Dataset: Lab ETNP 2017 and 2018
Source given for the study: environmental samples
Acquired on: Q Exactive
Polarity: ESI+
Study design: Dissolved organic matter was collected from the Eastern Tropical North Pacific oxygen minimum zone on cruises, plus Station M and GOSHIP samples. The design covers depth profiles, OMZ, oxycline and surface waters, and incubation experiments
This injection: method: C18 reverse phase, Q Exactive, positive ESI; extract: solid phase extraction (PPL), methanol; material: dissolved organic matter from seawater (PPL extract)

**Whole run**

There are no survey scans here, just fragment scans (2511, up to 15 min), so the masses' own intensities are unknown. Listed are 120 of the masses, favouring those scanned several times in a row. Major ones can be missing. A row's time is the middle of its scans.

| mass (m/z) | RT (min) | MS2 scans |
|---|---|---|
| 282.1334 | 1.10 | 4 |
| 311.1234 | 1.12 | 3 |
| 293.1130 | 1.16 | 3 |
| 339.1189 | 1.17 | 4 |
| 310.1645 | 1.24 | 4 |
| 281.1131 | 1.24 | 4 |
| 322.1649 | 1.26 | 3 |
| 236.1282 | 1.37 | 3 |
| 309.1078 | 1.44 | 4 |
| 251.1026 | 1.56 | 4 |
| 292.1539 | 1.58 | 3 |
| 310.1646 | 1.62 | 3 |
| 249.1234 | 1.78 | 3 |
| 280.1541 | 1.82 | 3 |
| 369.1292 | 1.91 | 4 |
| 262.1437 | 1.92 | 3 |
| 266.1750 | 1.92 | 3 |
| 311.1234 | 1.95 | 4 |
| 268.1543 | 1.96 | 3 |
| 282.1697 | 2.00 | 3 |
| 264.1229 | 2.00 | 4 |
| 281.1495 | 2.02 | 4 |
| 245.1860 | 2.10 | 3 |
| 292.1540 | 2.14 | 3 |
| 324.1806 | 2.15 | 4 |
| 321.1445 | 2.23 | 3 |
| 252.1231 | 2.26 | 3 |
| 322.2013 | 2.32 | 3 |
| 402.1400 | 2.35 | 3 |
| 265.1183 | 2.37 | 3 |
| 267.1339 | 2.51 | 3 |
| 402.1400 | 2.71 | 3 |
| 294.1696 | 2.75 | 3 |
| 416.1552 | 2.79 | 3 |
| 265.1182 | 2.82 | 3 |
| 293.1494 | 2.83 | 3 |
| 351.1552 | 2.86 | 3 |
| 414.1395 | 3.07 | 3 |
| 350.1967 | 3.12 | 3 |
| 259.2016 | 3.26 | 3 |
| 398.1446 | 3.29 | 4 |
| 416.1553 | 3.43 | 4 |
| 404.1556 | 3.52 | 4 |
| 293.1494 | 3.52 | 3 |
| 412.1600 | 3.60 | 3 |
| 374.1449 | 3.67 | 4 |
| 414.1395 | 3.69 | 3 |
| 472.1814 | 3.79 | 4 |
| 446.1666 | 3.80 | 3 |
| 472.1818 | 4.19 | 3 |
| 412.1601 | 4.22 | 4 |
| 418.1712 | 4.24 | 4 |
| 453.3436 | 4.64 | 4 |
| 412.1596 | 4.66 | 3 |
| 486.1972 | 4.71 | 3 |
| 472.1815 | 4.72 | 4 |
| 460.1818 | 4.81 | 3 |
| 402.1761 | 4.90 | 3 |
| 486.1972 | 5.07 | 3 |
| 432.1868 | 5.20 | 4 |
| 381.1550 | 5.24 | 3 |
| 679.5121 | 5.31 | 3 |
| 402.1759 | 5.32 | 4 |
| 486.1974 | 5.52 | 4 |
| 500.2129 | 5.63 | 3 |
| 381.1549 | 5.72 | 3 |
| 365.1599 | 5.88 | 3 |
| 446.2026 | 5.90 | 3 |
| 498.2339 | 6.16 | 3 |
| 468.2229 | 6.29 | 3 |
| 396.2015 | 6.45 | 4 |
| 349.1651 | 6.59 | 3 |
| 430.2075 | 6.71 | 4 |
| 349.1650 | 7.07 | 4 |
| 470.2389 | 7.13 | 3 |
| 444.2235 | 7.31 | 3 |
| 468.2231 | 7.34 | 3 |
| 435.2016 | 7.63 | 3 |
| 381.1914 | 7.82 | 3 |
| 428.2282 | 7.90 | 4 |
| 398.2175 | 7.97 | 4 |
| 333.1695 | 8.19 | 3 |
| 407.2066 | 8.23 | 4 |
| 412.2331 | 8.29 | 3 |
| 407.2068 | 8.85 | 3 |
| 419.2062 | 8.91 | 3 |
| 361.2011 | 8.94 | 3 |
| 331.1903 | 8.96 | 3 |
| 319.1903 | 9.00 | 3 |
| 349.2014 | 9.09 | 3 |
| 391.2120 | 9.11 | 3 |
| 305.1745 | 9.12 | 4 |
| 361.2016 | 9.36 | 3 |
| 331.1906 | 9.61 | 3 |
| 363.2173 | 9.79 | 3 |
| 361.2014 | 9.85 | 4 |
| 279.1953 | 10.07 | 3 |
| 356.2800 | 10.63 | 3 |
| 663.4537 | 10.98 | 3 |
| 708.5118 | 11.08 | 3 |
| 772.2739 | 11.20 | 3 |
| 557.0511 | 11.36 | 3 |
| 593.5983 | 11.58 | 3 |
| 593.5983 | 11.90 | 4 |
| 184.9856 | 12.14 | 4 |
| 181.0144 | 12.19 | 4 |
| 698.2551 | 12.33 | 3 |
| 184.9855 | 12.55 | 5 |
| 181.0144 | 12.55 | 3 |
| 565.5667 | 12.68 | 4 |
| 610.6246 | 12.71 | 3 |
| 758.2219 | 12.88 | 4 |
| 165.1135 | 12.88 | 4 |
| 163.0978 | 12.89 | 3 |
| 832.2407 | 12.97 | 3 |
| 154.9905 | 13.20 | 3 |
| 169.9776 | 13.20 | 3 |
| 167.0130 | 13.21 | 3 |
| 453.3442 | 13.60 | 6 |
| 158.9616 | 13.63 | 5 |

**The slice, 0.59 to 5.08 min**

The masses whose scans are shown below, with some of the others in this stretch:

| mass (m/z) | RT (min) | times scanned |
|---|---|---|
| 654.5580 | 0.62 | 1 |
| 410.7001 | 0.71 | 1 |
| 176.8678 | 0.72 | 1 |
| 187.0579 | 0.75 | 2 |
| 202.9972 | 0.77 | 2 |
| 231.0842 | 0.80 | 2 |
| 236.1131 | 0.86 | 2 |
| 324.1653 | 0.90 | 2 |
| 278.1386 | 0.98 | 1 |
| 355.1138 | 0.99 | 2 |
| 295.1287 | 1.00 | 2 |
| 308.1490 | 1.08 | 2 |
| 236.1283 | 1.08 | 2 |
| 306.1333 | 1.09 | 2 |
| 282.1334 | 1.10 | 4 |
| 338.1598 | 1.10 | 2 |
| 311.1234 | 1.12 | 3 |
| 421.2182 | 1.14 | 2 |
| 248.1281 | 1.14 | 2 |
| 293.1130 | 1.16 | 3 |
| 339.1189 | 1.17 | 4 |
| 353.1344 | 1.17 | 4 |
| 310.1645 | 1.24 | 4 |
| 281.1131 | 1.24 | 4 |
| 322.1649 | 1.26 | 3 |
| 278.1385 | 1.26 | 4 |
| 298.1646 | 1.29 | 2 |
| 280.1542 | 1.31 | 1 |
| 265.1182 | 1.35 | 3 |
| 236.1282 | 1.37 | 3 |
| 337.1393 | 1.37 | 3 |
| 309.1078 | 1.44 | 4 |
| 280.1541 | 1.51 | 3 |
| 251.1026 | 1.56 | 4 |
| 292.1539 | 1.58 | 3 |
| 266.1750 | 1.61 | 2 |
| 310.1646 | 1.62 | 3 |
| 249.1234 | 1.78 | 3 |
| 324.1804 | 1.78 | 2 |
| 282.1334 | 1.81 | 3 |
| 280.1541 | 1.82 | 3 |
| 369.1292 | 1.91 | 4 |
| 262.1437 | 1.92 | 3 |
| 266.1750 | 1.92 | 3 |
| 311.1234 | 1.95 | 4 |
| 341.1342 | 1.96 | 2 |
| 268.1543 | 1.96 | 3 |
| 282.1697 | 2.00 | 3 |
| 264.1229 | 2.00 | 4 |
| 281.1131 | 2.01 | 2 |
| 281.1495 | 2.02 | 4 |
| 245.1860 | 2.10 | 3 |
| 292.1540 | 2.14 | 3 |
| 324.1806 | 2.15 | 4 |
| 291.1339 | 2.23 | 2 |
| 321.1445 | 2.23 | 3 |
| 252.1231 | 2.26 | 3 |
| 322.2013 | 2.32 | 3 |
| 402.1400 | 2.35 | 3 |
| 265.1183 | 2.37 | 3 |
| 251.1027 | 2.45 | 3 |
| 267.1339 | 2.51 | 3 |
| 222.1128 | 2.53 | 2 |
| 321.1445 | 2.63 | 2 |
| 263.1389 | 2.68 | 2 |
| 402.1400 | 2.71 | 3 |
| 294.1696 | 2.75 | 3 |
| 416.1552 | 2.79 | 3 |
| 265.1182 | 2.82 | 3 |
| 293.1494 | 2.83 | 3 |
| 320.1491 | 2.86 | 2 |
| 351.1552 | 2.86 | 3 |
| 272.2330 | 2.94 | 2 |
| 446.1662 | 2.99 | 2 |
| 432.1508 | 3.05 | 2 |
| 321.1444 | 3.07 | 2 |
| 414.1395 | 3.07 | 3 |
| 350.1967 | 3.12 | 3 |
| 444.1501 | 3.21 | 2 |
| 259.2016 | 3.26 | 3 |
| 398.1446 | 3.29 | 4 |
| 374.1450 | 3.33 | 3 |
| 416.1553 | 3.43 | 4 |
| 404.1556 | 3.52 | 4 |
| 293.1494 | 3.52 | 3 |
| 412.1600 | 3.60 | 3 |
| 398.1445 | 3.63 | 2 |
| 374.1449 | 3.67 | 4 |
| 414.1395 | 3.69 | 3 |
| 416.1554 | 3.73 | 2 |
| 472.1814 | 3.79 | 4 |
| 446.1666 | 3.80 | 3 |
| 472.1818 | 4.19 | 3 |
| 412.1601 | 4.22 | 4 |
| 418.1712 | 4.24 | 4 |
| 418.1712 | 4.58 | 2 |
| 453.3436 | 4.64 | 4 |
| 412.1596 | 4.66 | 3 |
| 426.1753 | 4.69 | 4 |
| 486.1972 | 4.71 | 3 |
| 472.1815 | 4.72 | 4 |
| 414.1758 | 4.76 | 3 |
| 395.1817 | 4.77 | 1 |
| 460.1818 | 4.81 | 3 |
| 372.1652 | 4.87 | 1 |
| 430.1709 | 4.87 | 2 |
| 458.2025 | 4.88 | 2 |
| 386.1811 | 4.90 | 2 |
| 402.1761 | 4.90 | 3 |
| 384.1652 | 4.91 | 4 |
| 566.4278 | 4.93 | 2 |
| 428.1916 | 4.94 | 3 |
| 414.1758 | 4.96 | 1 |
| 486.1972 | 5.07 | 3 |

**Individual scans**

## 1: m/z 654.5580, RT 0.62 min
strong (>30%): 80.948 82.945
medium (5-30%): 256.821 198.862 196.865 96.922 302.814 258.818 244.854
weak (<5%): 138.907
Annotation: Reads as inorganic or metal-containing ion. (p = 0.65)

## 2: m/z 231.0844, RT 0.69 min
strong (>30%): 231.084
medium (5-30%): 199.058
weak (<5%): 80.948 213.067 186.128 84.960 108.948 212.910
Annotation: Tentative composition C8H16NaO6+. (p = 0.54).
Peaks:
199.058 C7H12NaO5+ loss of CH4O
231.084 C8H16NaO6+ precursor

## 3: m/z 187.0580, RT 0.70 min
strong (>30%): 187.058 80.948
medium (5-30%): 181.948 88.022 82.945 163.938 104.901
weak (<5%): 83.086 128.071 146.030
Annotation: Tentative composition C6H12NaO5+. This scan alone may not settle the call.

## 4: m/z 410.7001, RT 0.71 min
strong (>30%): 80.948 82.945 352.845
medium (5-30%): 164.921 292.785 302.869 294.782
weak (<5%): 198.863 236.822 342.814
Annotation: Reads as inorganic or metal-containing ion. (p = 0.80)

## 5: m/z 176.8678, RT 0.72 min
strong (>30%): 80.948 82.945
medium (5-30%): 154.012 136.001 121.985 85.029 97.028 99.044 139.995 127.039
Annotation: Formula: undetermined. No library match.

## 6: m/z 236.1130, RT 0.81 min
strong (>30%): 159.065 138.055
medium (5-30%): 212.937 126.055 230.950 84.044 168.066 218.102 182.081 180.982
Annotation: Likely formula C9H17NO6 ([M+H]+, ion C9H18NO6+). (p = 0.86).
Peaks:
84.044 C4H6NO+
126.055 C6H8NO2+
138.055 C7H8NO2+
159.065 C7H11O4+ loss of C2H7NO2
168.066 C8H10NO3+
182.081 C9H12NO3+ loss of 3 H2O
218.102 C9H16NO5+ loss of H2O

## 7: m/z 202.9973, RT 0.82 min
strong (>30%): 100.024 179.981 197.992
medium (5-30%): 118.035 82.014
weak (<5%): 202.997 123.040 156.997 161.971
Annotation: Probably not a sample metabolite as such: magnesium adduct ion, MgC4H7N2O4S+. (p = 0.50)

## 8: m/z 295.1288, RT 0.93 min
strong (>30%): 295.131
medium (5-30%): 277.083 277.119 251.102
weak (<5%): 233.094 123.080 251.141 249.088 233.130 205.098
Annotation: Mass differences fit H2O to 277.119. Formula: undetermined. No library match.

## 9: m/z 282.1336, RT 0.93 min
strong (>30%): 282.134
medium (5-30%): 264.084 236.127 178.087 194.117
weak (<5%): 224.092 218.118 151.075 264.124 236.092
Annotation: Likely formula C14H19NO5 ([M+H]+, ion C14H20NO5+). (p = 0.90).
Peaks:
151.075 C9H11O2+
178.087 C10H12NO2+
194.117 C11H16NO2+ loss of C3H4O3
218.118 C13H16NO2+ loss of CH2O2 + H2O
224.092 C11H14NO4+ loss of C3H6O
236.092 C12H14NO4+ loss of C2H6O
236.127 C13H18NO3+ loss of CH2O2
282.134 C14H20NO5+ precursor

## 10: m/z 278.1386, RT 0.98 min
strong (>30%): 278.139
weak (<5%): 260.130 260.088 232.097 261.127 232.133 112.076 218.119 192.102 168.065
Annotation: The ion is C15H20NO4+. (p = 1.00).
Peaks:
112.076 C6H10NO+
168.065 C8H10NO3+
192.102 C11H14NO2+ loss of C4H6O2
232.097 C13H14NO3+ loss of C2H6O
232.133 C14H18NO2+ loss of CH2O2
278.139 C15H20NO4+ precursor

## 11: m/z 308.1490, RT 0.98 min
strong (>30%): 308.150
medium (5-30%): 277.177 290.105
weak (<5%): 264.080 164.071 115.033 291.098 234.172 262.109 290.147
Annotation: Tentative composition C16H22NO5+. This scan alone may not settle the call.

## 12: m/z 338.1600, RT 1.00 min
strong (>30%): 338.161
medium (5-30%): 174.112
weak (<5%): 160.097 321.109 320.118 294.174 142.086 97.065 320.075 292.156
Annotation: The ion is C17H24NO6+. This scan alone may not settle the call. (p = 0.96).
Peaks:
97.065 C6H9O+
160.097 C7H14NO3+
174.112 C8H16NO3+
292.156 C16H22NO4+ loss of CH2O2
338.161 C17H24NO6+ precursor

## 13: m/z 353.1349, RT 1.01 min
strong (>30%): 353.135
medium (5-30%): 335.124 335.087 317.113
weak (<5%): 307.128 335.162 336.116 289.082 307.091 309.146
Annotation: Tentative composition C16H21N2O7+. (p = 0.77).
Peaks:
289.082 C14H13N2O5+
307.091 C14H15N2O6+ loss of C2H6O
307.128 C15H19N2O5+ loss of CH2O2
309.146 C15H21N2O5+ loss of CO2
317.113 C16H17N2O5+ loss of 2 H2O
335.124 C16H19N2O6+ loss of H2O
353.135 C16H21N2O7+ precursor

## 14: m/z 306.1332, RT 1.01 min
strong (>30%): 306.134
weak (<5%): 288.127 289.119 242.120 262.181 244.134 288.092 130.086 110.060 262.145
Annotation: Tentative composition C16H20NO5+. This scan alone may not settle the call.

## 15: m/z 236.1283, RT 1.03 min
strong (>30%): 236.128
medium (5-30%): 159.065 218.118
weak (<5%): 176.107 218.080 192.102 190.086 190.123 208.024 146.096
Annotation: Tentative composition C13H18NO3+.

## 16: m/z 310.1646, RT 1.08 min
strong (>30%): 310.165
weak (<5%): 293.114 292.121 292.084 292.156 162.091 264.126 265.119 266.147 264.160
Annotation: The ion is C16H24NO5+. Another ion of the same compound would help confirm this.

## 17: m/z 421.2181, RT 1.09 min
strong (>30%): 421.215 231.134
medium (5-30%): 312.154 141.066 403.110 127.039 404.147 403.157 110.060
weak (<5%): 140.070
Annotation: Small ions: 141.066 C6H9N2O2+, 127.039 C6H7O3+, 110.060 C6H8NO+. Formula: undetermined. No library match.

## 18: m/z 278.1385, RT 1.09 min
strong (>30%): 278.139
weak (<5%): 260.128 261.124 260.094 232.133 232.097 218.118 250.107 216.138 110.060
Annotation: Likely formula C15H19NO4 ([M+H]+, ion C15H20NO4+). (p = 0.72).
Peaks:
110.060 C6H8NO+
216.138 C14H18NO+ loss of CH2O3
218.118 C13H16NO2+ loss of C2H4O2
232.097 C13H14NO3+ loss of C2H6O
232.133 C14H18NO2+ loss of CH2O2
250.107 C13H16NO4+ loss of C2H4
260.128 C15H18NO3+ loss of H2O
278.139 C15H20NO4+ precursor

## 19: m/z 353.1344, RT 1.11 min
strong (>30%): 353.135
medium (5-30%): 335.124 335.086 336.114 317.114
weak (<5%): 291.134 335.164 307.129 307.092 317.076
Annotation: Tentative composition C16H21N2O7+. (p = 0.85).
Peaks:
291.134 C15H19N2O4+ loss of CH2O3
307.092 C14H15N2O6+ loss of C2H6O
307.129 C15H19N2O5+ loss of CH2O2
317.114 C16H17N2O5+ loss of 2 H2O
335.124 C16H19N2O6+ loss of H2O
353.135 C16H21N2O7+ precursor

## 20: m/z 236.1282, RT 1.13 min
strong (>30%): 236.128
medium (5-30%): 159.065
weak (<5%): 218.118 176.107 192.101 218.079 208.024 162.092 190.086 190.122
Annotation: Tentative composition C13H18NO3+.

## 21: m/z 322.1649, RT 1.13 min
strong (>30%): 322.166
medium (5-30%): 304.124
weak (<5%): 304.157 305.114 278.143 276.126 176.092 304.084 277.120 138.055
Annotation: Tentative composition C17H24NO5+. This scan alone may not settle the call.

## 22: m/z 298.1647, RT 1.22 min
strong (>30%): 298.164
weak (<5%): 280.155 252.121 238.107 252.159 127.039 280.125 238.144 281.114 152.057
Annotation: Likely formula C15H23NO5 ([M+H]+, ion C15H24NO5+). (p = 0.78).
Peaks:
127.039 C6H7O3+
238.107 C12H16NO4+ loss of C3H8O
238.144 C13H20NO3+ loss of C2H4O2
252.159 C14H22NO3+ loss of CH2O2
280.155 C15H22NO4+ loss of H2O
298.164 C15H24NO5+ precursor

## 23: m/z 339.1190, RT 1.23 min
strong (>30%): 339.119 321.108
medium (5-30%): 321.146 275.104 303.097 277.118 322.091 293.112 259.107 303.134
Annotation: Likely formula C15H18N2O7 ([M+H]+, ion C15H19N2O7+). (p = 0.86).
Peaks:
259.107 C14H15N2O3+ loss of CH4O4
275.104 C14H15N2O4+ loss of CH2O2 + H2O
277.118 C14H17N2O4+ loss of CH2O3
293.112 C14H17N2O5+ loss of CH2O2
303.097 C15H15N2O5+ loss of 2 H2O
321.108 C15H17N2O6+ loss of H2O
322.091 C15H16NO7+ loss of NH3
339.119 C15H19N2O7+ precursor

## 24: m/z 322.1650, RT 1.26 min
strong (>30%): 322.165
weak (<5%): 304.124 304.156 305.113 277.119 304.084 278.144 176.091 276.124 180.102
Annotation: Tentative composition C17H24NO5+. This scan alone may not settle the call.

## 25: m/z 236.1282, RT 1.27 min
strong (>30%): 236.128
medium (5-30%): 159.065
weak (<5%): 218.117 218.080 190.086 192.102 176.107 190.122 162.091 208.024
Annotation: Tentative composition C13H18NO3+.

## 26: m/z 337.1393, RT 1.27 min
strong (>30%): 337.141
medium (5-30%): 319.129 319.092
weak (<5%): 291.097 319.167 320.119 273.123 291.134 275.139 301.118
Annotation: Tentative composition C16H21N2O6+. (p = 0.85).
Peaks:
273.123 C15H17N2O3+ loss of CH2O2 + H2O
275.139 C15H19N2O3+ loss of CH2O3
291.097 C14H15N2O5+ loss of C2H6O
291.134 C15H19N2O4+ loss of CH2O2
301.118 C16H17N2O4+ loss of 2 H2O
319.129 C16H19N2O5+ loss of H2O
337.141 C16H21N2O6+ precursor

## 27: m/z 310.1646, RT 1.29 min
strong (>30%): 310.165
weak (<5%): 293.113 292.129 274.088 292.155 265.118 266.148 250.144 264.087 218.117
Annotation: The ion is C16H24NO5+. Another ion of the same compound would help confirm this.

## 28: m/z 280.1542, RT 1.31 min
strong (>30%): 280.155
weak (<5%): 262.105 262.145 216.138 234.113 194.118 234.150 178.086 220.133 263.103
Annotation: The ion is C15H22NO4+. (p = 0.99).
Peaks:
178.086 C10H12NO2+
194.118 C11H16NO2+ loss of C4H6O2
216.138 C14H18NO+ loss of CH2O2 + H2O
220.133 C13H18NO2+ loss of C2H4O2
234.113 C13H16NO3+ loss of C2H6O
234.150 C14H20NO2+ loss of CH2O2
262.145 C15H20NO3+ loss of H2O
280.155 C15H22NO4+ precursor

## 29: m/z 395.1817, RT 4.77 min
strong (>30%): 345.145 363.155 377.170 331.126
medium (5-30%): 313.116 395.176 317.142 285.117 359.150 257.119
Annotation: Tentative composition C19H27N2O7+. (p = 0.80).
Peaks:
313.116 C14H19NO7+•
345.145 C18H21N2O5+
363.155 C18H23N2O6+ loss of CH4O
377.170 C19H25N2O6+ loss of H2O

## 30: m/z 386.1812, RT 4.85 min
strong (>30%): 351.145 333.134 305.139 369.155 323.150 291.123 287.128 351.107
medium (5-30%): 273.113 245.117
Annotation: Likely formula C18H24O8 ([M+NH4]+, ion C18H28NO8+). (p = 0.98).
Peaks:
245.117 C15H17O3+
273.113 C16H17O4+
287.128 C17H19O4+
291.123 C16H19O5+
305.139 C17H21O5+
323.150 C17H23O6+ loss of CH5NO2
333.134 C18H21O6+ loss of 2 H2O + NH3
351.145 C18H23O7+ loss of H2O + NH3
369.155 C18H25O8+ loss of NH3

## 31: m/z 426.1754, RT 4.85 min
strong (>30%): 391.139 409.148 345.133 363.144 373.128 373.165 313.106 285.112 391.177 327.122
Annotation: Likely formula C20H24O9 ([M+NH4]+, ion C20H28NO9+). (p = 0.99).
Peaks:
285.112 C17H17O4+
313.106 C18H17O5+
327.122 C19H19O5+
345.133 C19H21O6+
363.144 C19H23O7+ loss of CH5NO2
373.128 C20H21O7+ loss of 2 H2O + NH3
391.139 C20H23O8+ loss of H2O + NH3
409.148 C20H25O9+ loss of NH3

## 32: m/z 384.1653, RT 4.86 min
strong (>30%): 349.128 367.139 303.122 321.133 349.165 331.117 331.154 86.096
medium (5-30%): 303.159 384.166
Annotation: The ion is C18H26NO8+. (p = 1.00).
Peaks:
303.122 C17H19O5+
321.133 C17H21O6+ loss of CH5NO2
331.117 C18H19O6+ loss of 2 H2O + NH3
349.128 C18H21O7+ loss of H2O + NH3
367.139 C18H23O8+ loss of NH3
384.166 C18H26NO8+ precursor

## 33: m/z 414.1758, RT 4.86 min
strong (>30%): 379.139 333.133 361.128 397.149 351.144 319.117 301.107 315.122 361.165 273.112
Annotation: Likely formula C19H24O9 ([M+NH4]+, ion C19H28NO9+). (p = 0.98).
Peaks:
273.112 C16H17O4+
301.107 C17H17O5+
315.122 C18H19O5+
319.117 C17H19O6+
333.133 C18H21O6+
351.144 C18H23O7+ loss of CH5NO2
361.128 C19H21O7+ loss of 2 H2O + NH3
379.139 C19H23O8+ loss of H2O + NH3
397.149 C19H25O9+ loss of NH3

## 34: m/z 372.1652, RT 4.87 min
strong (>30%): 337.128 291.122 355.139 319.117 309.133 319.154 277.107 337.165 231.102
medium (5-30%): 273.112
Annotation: Likely formula C17H22O8 ([M+NH4]+, ion C17H26NO8+). (p = 0.96).
Peaks:
231.102 C14H15O3+
273.112 C16H17O4+
277.107 C15H17O5+
291.122 C16H19O5+
309.133 C16H21O6+ loss of CH5NO2
319.117 C17H19O6+ loss of 2 H2O + NH3
337.128 C17H21O7+ loss of H2O + NH3
355.139 C17H23O8+ loss of NH3

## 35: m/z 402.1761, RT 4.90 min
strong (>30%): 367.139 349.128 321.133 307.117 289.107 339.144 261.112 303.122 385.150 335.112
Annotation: Likely formula C18H24O9 ([M+NH4]+, ion C18H28NO9+). (p = 1.00).
Peaks:
261.112 C15H17O4+
289.107 C16H17O5+
303.122 C17H19O5+
307.117 C16H19O6+
321.133 C17H21O6+
335.112 C17H19O7+
339.144 C17H23O7+ loss of CH5NO2
349.128 C18H21O7+ loss of 2 H2O + NH3
367.139 C18H23O8+ loss of H2O + NH3
385.150 C18H25O9+ loss of NH3

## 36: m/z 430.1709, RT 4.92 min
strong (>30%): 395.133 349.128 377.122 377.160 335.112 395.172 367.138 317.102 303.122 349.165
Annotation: Likely formula C19H24O10 ([M+NH4]+, ion C19H28NO10+). (p = 0.97).
Peaks:
303.122 C17H19O5+
317.102 C17H17O6+
335.112 C17H19O7+
349.128 C18H21O7+
367.138 C18H23O8+ loss of CH5NO2
377.122 C19H21O8+ loss of 2 H2O + NH3
395.133 C19H23O9+ loss of H2O + NH3

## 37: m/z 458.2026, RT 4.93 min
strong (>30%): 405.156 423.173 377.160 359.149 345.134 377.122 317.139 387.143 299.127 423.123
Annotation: The ion is C21H32NO10+. (p = 0.99).
Peaks:
299.127 C18H19O4+
317.139 C18H21O5+
345.134 C19H21O6+
359.149 C20H23O6+
377.122 C19H21O8+
377.160 C20H25O7+
387.143 C21H23O7+
405.156 C21H25O8+ loss of 2 H2O + NH3

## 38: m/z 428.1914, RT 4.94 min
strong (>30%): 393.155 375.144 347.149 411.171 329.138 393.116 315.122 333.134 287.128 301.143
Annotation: Likely formula C20H26O9 ([M+NH4]+, ion C20H30NO9+). (p = 0.97).
Peaks:
287.128 C17H19O4+
301.143 C18H21O4+
315.122 C18H19O5+
329.138 C19H21O5+
333.134 C18H21O6+
347.149 C19H23O6+
375.144 C20H23O7+ loss of 2 H2O + NH3
393.155 C20H25O8+ loss of H2O + NH3

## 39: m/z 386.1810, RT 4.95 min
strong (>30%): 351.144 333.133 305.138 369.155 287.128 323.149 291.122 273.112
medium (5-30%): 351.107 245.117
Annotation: Likely formula C18H24O8 ([M+NH4]+, ion C18H28NO8+). (p = 0.99).
Peaks:
245.117 C15H17O3+
273.112 C16H17O4+
287.128 C17H19O4+
291.122 C16H19O5+
305.138 C17H21O5+
323.149 C17H23O6+ loss of CH5NO2
333.133 C18H21O6+ loss of 2 H2O + NH3
351.144 C18H23O7+ loss of H2O + NH3
369.155 C18H25O8+ loss of NH3

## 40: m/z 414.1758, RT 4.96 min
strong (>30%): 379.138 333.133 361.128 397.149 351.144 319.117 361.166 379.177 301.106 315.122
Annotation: Likely formula C19H24O9 ([M+NH4]+, ion C19H28NO9+). (p = 0.96).
Peaks:
301.106 C17H17O5+
315.122 C18H19O5+
319.117 C17H19O6+
333.133 C18H21O6+
351.144 C18H23O7+ loss of CH5NO2
361.128 C19H21O7+ loss of 2 H2O + NH3
379.138 C19H23O8+ loss of H2O + NH3
397.149 C19H25O9+ loss of NH3

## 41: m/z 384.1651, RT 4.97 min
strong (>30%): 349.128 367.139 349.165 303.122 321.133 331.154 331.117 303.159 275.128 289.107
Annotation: The ion is C18H26NO8+. (p = 1.00).
Peaks:
275.128 C16H19O4+
289.107 C16H17O5+
303.122 C17H19O5+
321.133 C17H21O6+ loss of CH5NO2
331.117 C18H19O6+ loss of 2 H2O + NH3
349.128 C18H21O7+ loss of H2O + NH3
367.139 C18H23O8+ loss of NH3

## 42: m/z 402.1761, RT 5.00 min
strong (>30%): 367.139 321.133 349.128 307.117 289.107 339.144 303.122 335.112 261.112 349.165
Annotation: Likely formula C18H24O9 ([M+NH4]+, ion C18H28NO9+). (p = 0.98).
Peaks:
261.112 C15H17O4+
289.107 C16H17O5+
303.122 C17H19O5+
307.117 C16H19O6+
321.133 C17H21O6+
335.112 C17H19O7+
339.144 C17H23O7+ loss of CH5NO2
349.128 C18H21O7+ loss of 2 H2O + NH3
367.139 C18H23O8+ loss of H2O + NH3

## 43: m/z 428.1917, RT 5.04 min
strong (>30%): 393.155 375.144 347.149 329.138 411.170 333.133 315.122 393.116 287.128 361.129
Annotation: Likely formula C20H26O9 ([M+NH4]+, ion C20H30NO9+). (p = 0.98).
Peaks:
287.128 C17H19O4+
315.122 C18H19O5+
329.138 C19H21O5+
333.133 C18H21O6+
347.149 C19H23O6+
361.129 C19H21O7+
375.144 C20H23O7+ loss of 2 H2O + NH3
393.155 C20H25O8+ loss of H2O + NH3

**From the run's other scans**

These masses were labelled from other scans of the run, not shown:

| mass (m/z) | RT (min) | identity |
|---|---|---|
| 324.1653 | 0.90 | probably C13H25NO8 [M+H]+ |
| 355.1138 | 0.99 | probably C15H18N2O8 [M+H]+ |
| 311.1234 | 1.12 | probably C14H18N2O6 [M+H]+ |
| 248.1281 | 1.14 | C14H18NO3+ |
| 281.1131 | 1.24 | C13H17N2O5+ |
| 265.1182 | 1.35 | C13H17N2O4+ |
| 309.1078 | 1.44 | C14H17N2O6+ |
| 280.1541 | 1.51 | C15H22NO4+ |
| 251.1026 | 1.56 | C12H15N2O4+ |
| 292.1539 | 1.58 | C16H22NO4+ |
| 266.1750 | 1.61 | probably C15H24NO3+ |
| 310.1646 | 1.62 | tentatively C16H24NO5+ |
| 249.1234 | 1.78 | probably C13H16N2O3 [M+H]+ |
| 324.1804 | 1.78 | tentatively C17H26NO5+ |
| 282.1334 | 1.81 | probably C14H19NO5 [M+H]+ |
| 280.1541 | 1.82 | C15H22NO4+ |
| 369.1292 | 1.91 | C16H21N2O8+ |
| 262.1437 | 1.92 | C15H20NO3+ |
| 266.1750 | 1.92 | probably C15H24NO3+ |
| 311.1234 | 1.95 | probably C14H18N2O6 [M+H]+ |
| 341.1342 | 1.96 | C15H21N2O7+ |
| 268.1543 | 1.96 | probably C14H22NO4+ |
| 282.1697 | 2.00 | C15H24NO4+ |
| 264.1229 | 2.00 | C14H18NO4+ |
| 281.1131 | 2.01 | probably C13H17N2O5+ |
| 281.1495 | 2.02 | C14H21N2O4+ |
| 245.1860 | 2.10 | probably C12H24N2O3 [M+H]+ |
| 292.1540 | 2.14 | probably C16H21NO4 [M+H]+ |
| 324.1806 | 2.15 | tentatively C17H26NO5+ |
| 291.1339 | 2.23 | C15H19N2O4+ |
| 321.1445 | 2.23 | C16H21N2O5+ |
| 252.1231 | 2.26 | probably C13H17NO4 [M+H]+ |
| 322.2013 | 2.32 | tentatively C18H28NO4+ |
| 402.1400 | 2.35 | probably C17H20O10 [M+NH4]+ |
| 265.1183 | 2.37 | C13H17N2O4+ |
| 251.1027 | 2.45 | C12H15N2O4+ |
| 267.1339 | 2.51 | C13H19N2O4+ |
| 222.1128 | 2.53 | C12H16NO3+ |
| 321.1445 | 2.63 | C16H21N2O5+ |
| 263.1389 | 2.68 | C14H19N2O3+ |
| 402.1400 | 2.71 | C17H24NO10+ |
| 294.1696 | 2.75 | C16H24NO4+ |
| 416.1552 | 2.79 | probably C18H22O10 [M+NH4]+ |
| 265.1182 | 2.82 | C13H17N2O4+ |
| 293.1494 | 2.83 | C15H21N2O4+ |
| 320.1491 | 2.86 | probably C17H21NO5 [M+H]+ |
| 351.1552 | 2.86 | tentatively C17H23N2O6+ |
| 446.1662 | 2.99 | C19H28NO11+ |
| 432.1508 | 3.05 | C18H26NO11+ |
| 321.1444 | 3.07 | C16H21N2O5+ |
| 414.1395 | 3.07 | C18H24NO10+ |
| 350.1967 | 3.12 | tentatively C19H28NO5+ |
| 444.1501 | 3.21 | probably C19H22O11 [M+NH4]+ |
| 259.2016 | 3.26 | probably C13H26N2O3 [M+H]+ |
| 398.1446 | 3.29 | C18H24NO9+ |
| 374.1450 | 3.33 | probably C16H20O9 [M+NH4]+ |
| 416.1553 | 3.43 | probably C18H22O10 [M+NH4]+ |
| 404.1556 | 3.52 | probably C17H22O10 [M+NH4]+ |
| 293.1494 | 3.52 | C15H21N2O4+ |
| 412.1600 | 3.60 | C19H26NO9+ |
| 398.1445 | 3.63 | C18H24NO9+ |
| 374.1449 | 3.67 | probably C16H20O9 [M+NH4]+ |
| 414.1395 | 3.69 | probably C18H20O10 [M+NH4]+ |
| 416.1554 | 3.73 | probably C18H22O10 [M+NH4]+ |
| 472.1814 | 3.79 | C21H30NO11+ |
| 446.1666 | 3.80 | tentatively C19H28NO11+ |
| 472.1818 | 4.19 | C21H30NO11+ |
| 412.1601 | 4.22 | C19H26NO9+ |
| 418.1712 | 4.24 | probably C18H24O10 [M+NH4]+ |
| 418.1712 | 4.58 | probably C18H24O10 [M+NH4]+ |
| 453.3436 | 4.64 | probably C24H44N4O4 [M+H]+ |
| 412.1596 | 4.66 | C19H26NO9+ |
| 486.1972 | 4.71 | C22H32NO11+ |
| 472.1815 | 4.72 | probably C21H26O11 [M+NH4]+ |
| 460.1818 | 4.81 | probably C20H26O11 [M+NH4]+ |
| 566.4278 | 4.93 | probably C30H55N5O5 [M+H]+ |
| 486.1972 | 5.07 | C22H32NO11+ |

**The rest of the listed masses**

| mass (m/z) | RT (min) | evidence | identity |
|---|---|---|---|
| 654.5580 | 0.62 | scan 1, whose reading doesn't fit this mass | unknown |
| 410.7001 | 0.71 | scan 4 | probably an inorganic or metal-containing ion |
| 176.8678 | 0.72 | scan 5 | unknown |
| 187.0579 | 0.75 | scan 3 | tentatively C6H12NaO5+ |
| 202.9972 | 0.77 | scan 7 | probably a magnesium adduct ion |
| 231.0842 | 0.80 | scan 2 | tentatively C8H16NaO6+ |
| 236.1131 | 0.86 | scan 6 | probably C9H17NO6 [M+H]+ |
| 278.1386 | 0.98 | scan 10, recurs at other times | C15H20NO4+ (perhaps background, or a peak's tail) |
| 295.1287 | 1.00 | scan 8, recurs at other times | unknown (perhaps background, or a peak's tail) |
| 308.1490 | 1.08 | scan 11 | tentatively C16H22NO5+ |
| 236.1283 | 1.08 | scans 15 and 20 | tentatively C13H18NO3+ |
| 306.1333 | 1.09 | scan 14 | tentatively C16H20NO5+ |
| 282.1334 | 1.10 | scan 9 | probably C14H19NO5 [M+H]+ |
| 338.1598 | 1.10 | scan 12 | probably C17H24NO6+ |
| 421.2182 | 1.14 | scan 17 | unknown |
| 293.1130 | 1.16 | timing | probably [M+H-H2O]+ of the molecule that gives 311.1234 (C14H18N2O6) |
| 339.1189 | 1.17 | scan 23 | probably C15H18N2O7 [M+H]+ |
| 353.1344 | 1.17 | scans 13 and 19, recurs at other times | tentatively C16H21N2O7+ (perhaps background, or a peak's tail) |
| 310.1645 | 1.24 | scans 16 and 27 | probably C16H24NO5+ |
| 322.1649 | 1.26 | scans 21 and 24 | tentatively C17H24NO5+ |
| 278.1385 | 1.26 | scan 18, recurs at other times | probably C15H19NO4 [M+H]+ (perhaps background, or a peak's tail) |
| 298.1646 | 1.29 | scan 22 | probably C15H23NO5 [M+H]+ |
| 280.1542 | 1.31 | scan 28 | C15H22NO4+ |
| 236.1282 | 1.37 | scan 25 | tentatively C13H18NO3+ |
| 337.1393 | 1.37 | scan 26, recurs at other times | tentatively C16H21N2O6+ (perhaps background, or a peak's tail) |
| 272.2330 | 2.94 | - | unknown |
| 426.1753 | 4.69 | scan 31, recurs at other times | probably C20H24O9 [M+NH4]+ (perhaps background, or a peak's tail) |
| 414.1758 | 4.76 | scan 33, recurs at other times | probably C19H24O9 [M+NH4]+ (perhaps background, or a peak's tail) |
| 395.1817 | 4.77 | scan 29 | tentatively C19H27N2O7+ |
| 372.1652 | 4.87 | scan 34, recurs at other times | probably C17H22O8 [M+NH4]+ (perhaps background, or a peak's tail) |
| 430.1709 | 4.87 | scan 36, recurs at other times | probably C19H24O10 [M+NH4]+ (perhaps background, or a peak's tail) |
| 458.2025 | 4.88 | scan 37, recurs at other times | C21H32NO10+ (perhaps background, or a peak's tail) |
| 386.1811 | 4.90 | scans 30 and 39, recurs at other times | probably C18H24O8 [M+NH4]+ (perhaps background, or a peak's tail) |
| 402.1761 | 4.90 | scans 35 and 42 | probably C18H24O9 [M+NH4]+ |
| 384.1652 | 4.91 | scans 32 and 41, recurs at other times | C18H26NO8+ (perhaps background, or a peak's tail) |
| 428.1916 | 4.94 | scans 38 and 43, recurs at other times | probably C20H26O9 [M+NH4]+ (perhaps background, or a peak's tail) |
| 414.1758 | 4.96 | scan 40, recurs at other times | probably C19H24O9 [M+NH4]+ (perhaps background, or a peak's tail) |

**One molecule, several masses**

- At 1.12 min, 2 masses probably come from one molecule, C14H18N2O6: 311.1234 [M+H]+ and 293.1130 [M+H-H2O]+.